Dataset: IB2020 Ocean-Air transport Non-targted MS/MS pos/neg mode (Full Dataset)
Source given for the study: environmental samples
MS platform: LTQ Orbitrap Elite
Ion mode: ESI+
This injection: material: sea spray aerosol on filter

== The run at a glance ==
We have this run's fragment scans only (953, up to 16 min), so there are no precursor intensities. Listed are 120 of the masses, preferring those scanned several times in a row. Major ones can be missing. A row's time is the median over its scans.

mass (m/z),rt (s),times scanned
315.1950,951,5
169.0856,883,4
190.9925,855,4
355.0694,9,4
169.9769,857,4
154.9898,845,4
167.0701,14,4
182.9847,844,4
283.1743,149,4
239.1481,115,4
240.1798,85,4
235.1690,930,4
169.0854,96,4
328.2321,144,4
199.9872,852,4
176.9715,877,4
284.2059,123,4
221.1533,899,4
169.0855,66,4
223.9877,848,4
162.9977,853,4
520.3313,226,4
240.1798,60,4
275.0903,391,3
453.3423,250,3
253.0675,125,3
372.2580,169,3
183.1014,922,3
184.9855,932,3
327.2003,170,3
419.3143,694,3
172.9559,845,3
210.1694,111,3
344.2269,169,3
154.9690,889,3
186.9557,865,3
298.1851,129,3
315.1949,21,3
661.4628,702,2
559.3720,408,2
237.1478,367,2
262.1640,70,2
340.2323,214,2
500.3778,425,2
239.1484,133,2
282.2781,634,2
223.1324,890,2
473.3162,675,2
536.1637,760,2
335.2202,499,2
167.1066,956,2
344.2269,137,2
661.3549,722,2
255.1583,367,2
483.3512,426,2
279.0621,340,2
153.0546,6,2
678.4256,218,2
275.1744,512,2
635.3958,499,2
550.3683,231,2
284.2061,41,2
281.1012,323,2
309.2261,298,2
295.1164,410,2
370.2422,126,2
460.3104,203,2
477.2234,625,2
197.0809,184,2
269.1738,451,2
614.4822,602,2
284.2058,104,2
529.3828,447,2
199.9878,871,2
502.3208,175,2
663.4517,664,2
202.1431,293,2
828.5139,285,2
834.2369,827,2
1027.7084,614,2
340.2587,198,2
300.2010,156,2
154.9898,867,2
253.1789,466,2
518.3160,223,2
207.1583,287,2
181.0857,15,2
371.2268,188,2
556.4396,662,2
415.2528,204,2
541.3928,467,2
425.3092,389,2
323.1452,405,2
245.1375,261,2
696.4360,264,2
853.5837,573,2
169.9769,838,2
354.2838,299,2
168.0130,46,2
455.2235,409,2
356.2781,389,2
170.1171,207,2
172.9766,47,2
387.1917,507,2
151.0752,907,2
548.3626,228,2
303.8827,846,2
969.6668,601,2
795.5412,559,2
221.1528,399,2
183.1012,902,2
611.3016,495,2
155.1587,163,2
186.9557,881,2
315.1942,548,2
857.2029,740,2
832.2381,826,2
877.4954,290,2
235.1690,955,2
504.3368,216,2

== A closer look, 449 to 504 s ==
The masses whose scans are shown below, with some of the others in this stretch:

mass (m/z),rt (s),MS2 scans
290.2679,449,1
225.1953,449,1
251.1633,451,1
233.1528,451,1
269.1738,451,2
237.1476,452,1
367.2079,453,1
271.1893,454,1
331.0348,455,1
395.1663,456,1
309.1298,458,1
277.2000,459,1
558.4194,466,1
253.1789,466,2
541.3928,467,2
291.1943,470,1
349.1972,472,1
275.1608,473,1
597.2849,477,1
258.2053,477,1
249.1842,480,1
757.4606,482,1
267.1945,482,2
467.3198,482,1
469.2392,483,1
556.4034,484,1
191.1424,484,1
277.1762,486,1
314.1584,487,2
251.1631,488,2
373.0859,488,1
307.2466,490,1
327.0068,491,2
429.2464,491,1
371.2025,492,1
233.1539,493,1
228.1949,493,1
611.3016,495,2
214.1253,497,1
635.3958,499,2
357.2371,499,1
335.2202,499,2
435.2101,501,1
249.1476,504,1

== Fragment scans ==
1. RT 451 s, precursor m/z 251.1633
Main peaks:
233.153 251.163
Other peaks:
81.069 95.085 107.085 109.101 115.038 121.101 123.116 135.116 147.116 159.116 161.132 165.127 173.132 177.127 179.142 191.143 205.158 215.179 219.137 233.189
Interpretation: C15H23O3+; most likely C15H22O3 as [M+H]+. No structure assigned. Estimated probability 0.72.
Peak assignments:
m/z 81.069 C6H9+
m/z 95.085 C7H11+
m/z 107.085 C8H11+
m/z 109.101 C8H13+
m/z 115.038 C5H7O3+
m/z 121.101 C9H13+
m/z 123.116 C9H15+
m/z 135.116 C10H15+
m/z 147.116 C11H15+
m/z 159.116 C12H15+
m/z 161.132 C12H17+
m/z 165.127 C11H17O+
m/z 173.132 C13H17+
m/z 177.127 C12H17O+
m/z 179.142 C12H19O+
m/z 191.143 C13H19O+
m/z 205.158 C14H21O+
m/z 219.137 C14H19O2+
m/z 233.153 C15H21O2+
m/z 251.163 C15H23O3+ (precursor)

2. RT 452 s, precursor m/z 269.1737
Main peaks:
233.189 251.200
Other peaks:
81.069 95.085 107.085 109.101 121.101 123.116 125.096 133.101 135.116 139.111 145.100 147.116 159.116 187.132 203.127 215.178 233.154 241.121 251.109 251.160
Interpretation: Composition C15H25O4+; not identified further.

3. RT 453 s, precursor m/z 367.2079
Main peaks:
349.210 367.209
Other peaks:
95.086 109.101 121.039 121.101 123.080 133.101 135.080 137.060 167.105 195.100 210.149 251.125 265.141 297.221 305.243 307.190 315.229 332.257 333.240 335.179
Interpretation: Ion formula probably C18H32NaO6+. This scan alone may not settle the call.

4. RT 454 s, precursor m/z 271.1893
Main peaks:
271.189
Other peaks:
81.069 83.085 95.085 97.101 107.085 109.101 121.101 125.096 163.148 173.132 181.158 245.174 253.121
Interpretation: [M+H]+ of C15H26O4, probably Ethylene brassylate, O=C1CCCCCCCCCCCC(=O)OCCO1. Estimated probability 0.77. Class: Carboxylic acids and derivatives.
Ranked candidates for C15H26O4 [M+H]+:
Ethylene brassylate, O=C1CCCCCCCCCCCC(=O)OCCO1: 77%
something else: 23%
Peak assignments:
m/z 81.069 C6H9+
m/z 83.085 C6H11+
m/z 95.085 C7H11+
m/z 97.101 C7H13+
m/z 107.085 C8H11+
m/z 109.101 C8H13+
m/z 121.101 C9H13+
m/z 125.096 C8H13O+
m/z 163.148 C12H19+
m/z 173.132 C13H17+
m/z 181.158 C12H21O+
m/z 245.174 C13H25O4+
m/z 271.189 C15H27O4+ (precursor)

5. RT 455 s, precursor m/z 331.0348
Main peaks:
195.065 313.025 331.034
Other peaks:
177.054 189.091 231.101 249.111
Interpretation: Precursor loses H2O to 313.025. Formula candidates: C13H12N2NaO5S+, score 0.52; C17H12ClO5+, score 0.17. If right, neutral C13H12N2O5S, [M+Na]+. Assuming C13H12N2NaO5S+: assigned product ions: 313.025 C13H10N2NaO4S+, 195.065 C10H11O4+, 177.054 C10H9O3+. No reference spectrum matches.

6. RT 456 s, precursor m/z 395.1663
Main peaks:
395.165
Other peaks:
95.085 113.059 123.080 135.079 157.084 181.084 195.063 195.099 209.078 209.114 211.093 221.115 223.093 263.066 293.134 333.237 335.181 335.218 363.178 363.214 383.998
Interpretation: Ion formula probably C18H28NaO8+. Estimated probability 0.82.
Peak assignments:
m/z 95.085 C7H11+
m/z 113.059 C6H9O2+
m/z 123.080 C8H11O+
m/z 135.079 C9H11O+
m/z 157.084 C6H14NaO3+
m/z 195.063 C8H12NaO4+
m/z 209.078 C9H14NaO4+
m/z 209.114 C10H18NaO3+
m/z 211.093 C9H16NaO4+
m/z 221.115 C11H18NaO3+
m/z 223.093 C10H16NaO4+
m/z 293.134 C14H22NaO5+
m/z 395.165 C18H28NaO8+ (precursor)

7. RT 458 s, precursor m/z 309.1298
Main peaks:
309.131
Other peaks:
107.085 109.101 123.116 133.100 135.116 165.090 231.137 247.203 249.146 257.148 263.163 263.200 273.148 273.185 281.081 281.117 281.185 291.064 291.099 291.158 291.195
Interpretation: Ion formula probably C14H22NaO6+. This ion alone may not settle the call.

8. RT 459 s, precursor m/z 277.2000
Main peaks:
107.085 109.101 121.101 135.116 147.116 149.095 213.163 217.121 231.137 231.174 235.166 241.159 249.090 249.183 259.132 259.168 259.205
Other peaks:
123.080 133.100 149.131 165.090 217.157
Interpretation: Ion formula probably C14H29O5+. This spectrum alone may not be enough to confirm it.

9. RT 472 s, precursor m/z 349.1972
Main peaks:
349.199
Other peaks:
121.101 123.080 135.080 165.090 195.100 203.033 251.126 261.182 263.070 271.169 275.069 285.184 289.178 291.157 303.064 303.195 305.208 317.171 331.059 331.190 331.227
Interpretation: Ion formula probably C18H30NaO5+. Estimated probability 0.83.
Peak assignments:
m/z 121.101 C9H13+
m/z 123.080 C8H11O+
m/z 135.080 C9H11O+
m/z 165.090 C10H13O2+
m/z 261.182 C15H26NaO2+
m/z 271.169 C18H23O2+
m/z 289.178 C18H25O3+
m/z 305.208 C17H30NaO3+
m/z 317.171 C17H26NaO4+
m/z 349.199 C18H30NaO5+ (precursor)

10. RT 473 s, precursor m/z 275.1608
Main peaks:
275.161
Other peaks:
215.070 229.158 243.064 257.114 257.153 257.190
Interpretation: Composition C15H24NaO3+; not identified further. This ion alone may not settle the call.

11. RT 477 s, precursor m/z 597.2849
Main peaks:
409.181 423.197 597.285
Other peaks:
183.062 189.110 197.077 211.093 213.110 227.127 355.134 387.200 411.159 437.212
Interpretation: Ion formula probably C28H46NaO12+.
Peak assignments:
m/z 183.062 C7H12NaO4+
m/z 197.077 C8H14NaO4+
m/z 211.093 C9H16NaO4+
m/z 227.127 C12H19O4+
m/z 387.200 C19H31O8+
m/z 409.181 C19H30NaO8+
m/z 423.197 C20H32NaO8+
m/z 437.212 C21H34NaO8+
m/z 597.285 C28H46NaO12+ (precursor)

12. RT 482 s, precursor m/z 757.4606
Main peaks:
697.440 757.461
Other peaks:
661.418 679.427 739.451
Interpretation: C42H65N2O10+; most likely C42H64N2O10 as [M+H]+. No structure assigned. Estimated probability 0.71.
Ranked candidates for C42H64N2O10 [M+H]+:
CNCCNCC1(O)C2OC(=O)C=C2C2C(CC3(O)C2(C)CCC2C3(O)CC3CC(C(C)C4CCCC4)CCC4C(O)CCC2(C=O)C34OC(C)=O)C1O (in silico): 5%
CNCCNCC1(O)C2OC(=O)C=C2C2C(CC3(OC(C)=O)C2(C)CCC2C3(O)CC3CC(C(C)C4CCCC4)CCC4C(O)CCC2(C=O)C34O)C1O (in silico): 3%
CNCCNCC1(O)C2OC(=O)C=C2C2C(CC3(O)C2(C)CCC2C3(O)CC3CC(C(C)C4CCCC4)CCC4C(OC(C)=O)CCC2(C=O)C34O)C1O (in silico): 3%
something else: 89%
Peak assignments:
m/z 661.418 C40H57N2O6+
m/z 679.427 C40H59N2O7+
m/z 697.440 C40H61N2O8+
m/z 739.451 C42H63N2O9+
m/z 757.461 C42H65N2O10+ (precursor)

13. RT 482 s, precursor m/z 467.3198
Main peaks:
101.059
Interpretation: Ion formula probably C23H47O9+. This ion alone may not settle the call. Estimated probability 0.84.
Peak assignments:
m/z 101.059 C5H9O2+

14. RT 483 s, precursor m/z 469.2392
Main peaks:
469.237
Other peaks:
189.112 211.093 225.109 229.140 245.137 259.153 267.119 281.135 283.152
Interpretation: Ion formula probably C22H38NaO9+.
Peak assignments:
m/z 189.112 C9H17O4+
m/z 211.093 C9H16NaO4+
m/z 225.109 C10H18NaO4+
m/z 229.140 C10H22NaO4+
m/z 245.137 C12H21O5+
m/z 259.153 C13H23O5+
m/z 267.119 C12H20NaO5+
m/z 281.135 C13H22NaO5+
m/z 469.237 C22H38NaO9+ (precursor)

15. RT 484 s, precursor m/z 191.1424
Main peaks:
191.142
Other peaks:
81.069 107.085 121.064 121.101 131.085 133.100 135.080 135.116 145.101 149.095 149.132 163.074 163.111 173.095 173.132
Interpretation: Composition C13H19O+; not identified further. Estimated probability 1.00.
Peak assignments:
m/z 81.069 C6H9+
m/z 107.085 C8H11+
m/z 121.064 C8H9O+
m/z 121.101 C9H13+
m/z 131.085 C10H11+
m/z 133.100 C10H13+
m/z 135.080 C9H11O+
m/z 135.116 C10H15+
m/z 145.101 C11H13+
m/z 149.095 C10H13O+
m/z 149.132 C11H17+
m/z 163.111 C11H15O+
m/z 173.132 C13H17+
m/z 191.142 C13H19O+ (precursor)

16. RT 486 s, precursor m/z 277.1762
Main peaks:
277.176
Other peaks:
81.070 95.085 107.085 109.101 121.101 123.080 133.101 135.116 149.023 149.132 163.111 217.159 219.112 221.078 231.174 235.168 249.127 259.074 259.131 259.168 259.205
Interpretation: Composition C15H26NaO3+; not identified further. This ion alone may not settle the call.

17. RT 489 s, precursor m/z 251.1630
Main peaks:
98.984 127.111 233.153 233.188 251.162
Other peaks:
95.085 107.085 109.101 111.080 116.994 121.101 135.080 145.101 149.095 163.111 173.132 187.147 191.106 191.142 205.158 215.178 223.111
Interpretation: Composition C15H23O3+; not identified further.

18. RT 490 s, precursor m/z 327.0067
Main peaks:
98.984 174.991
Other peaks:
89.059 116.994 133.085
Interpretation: Ion formula probably C9H19Cl3O4P+. Estimated probability 0.88. Class: Organic phosphoric acids and derivatives.

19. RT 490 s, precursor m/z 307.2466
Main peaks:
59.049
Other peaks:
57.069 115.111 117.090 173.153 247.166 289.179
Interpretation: C16H35O5+; most likely C16H34O5 as [M+H]+. No structure assigned. Estimated probability 0.96.
Peak assignments:
m/z 57.069 C4H9+
m/z 59.049 C3H7O+
m/z 115.111 C7H15O+
m/z 117.090 C6H13O2+
m/z 173.153 C10H21O2+

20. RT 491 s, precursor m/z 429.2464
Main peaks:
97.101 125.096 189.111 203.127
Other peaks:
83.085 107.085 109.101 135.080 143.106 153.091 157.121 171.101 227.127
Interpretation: Composition C22H37O8+; not identified further. Estimated probability 1.00.
Peak assignments:
m/z 83.085 C6H11+
m/z 97.101 C7H13+
m/z 107.085 C8H11+
m/z 109.101 C8H13+
m/z 125.096 C8H13O+
m/z 135.080 C9H11O+
m/z 143.106 C8H15O2+
m/z 153.091 C9H13O2+
m/z 157.121 C9H17O2+
m/z 171.101 C9H15O3+
m/z 189.111 C9H17O4+
m/z 203.127 C10H19O4+
m/z 227.127 C12H19O4+

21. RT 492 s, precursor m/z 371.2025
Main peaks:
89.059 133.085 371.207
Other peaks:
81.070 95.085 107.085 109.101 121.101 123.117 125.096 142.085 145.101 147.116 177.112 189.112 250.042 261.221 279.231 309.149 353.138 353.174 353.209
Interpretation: Small ions: 147.116 C11H15+, 142.085 C7H12NO2+, 133.085 C6H13O3+, 125.096 C8H13O+, 123.117 C9H15+, 121.101 C9H13+, 109.101 C8H13+, 107.085 C8H11+, 95.085 C7H11+, 89.059 C4H9O2+, 81.070 C6H9+. Formula: undetermined. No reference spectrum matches.

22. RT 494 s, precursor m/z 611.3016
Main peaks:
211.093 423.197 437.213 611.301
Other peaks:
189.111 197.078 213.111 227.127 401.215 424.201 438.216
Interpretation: Ion formula probably C29H48NaO12+.
Peak assignments:
m/z 189.111 C9H17O4+
m/z 197.078 C8H14NaO4+
m/z 211.093 C9H16NaO4+
m/z 213.111 C11H17O4+
m/z 227.127 C12H19O4+
m/z 401.215 C20H33O8+
m/z 423.197 C20H32NaO8+
m/z 437.213 C21H34NaO8+
m/z 611.301 C29H48NaO12+ (precursor)

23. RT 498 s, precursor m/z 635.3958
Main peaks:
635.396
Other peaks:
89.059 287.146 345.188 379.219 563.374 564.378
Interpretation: C30H60NaO12+; most likely C30H60O12 as [M+Na]+. No structure assigned. This ion alone may not settle the call. Estimated probability 0.84.
Peak assignments:
m/z 89.059 C4H9O2+
m/z 287.146 C12H24NaO6+
m/z 345.188 C15H30NaO7+
m/z 563.374 C27H56NaO10+
m/z 635.396 C30H60NaO12+ (precursor)

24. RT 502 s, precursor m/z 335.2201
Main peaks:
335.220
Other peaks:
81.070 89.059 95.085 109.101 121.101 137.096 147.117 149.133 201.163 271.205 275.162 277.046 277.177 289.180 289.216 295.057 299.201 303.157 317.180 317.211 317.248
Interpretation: C20H31O4+; most likely C20H30O4 as [M+H]+. No structure assigned.

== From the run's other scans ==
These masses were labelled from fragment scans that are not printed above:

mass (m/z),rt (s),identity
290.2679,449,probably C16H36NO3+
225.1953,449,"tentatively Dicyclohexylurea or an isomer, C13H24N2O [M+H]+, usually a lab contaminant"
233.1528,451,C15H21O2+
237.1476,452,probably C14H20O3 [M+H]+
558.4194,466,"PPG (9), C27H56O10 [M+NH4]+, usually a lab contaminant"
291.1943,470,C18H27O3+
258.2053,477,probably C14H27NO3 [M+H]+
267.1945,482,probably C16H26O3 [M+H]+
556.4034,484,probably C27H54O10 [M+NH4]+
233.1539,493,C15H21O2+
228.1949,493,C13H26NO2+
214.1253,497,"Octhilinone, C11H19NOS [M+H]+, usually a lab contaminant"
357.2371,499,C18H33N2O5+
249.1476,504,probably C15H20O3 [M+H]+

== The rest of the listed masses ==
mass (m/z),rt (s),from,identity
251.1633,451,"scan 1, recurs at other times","probably C15H22O3 [M+H]+ (perhaps background, or a peak's tail)"
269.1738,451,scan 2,probably C15H25O4+
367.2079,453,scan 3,tentatively C18H32NaO6+
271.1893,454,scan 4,"likely Ethylene brassylate, C15H26O4 [M+H]+"
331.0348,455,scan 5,no label
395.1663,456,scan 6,tentatively C18H28NaO8+
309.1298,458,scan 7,tentatively C14H22NaO6+
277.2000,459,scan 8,tentatively C14H29O5+
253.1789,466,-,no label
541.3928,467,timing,"probably [M+H]+ of the molecule that gives 558.4194 (PPG (9)), usually a lab contaminant"
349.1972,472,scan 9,tentatively C18H30NaO5+
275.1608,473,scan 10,probably C15H24NaO3+
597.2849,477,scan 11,tentatively C28H46NaO12+
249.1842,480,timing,probably [M+H-H2O]+ of the molecule that gives 267.1945 (C16H26O3)
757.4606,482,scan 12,probably C42H64N2O10 [M+H]+
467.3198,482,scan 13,tentatively C23H47O9+
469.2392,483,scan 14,tentatively C22H38NaO9+
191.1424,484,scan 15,C13H19O+
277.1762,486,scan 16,probably C15H26NaO3+
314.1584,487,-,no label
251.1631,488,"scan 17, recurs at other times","probably C15H23O3+ (perhaps background, or a peak's tail)"
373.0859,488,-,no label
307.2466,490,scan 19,probably C16H34O5 [M+H]+
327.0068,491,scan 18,tentatively C9H19Cl3O4P+
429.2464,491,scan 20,C22H37O8+
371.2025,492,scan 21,no label
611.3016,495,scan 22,tentatively C29H48NaO12+
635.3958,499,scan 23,probably C30H60O12 [M+Na]+
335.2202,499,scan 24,probably C20H30O4 [M+H]+
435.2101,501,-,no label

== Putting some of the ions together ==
- At 466 s, 2 masses probably come from one molecule, PPG (9) (C27H56O10), usually a lab contaminant: 558.4194 [M+NH4]+ and 541.3928 [M+H]+.
- At 482 s, 2 masses probably come from one molecule, C16H26O3: 267.1945 [M+H]+ and 249.1842 [M+H-H2O]+.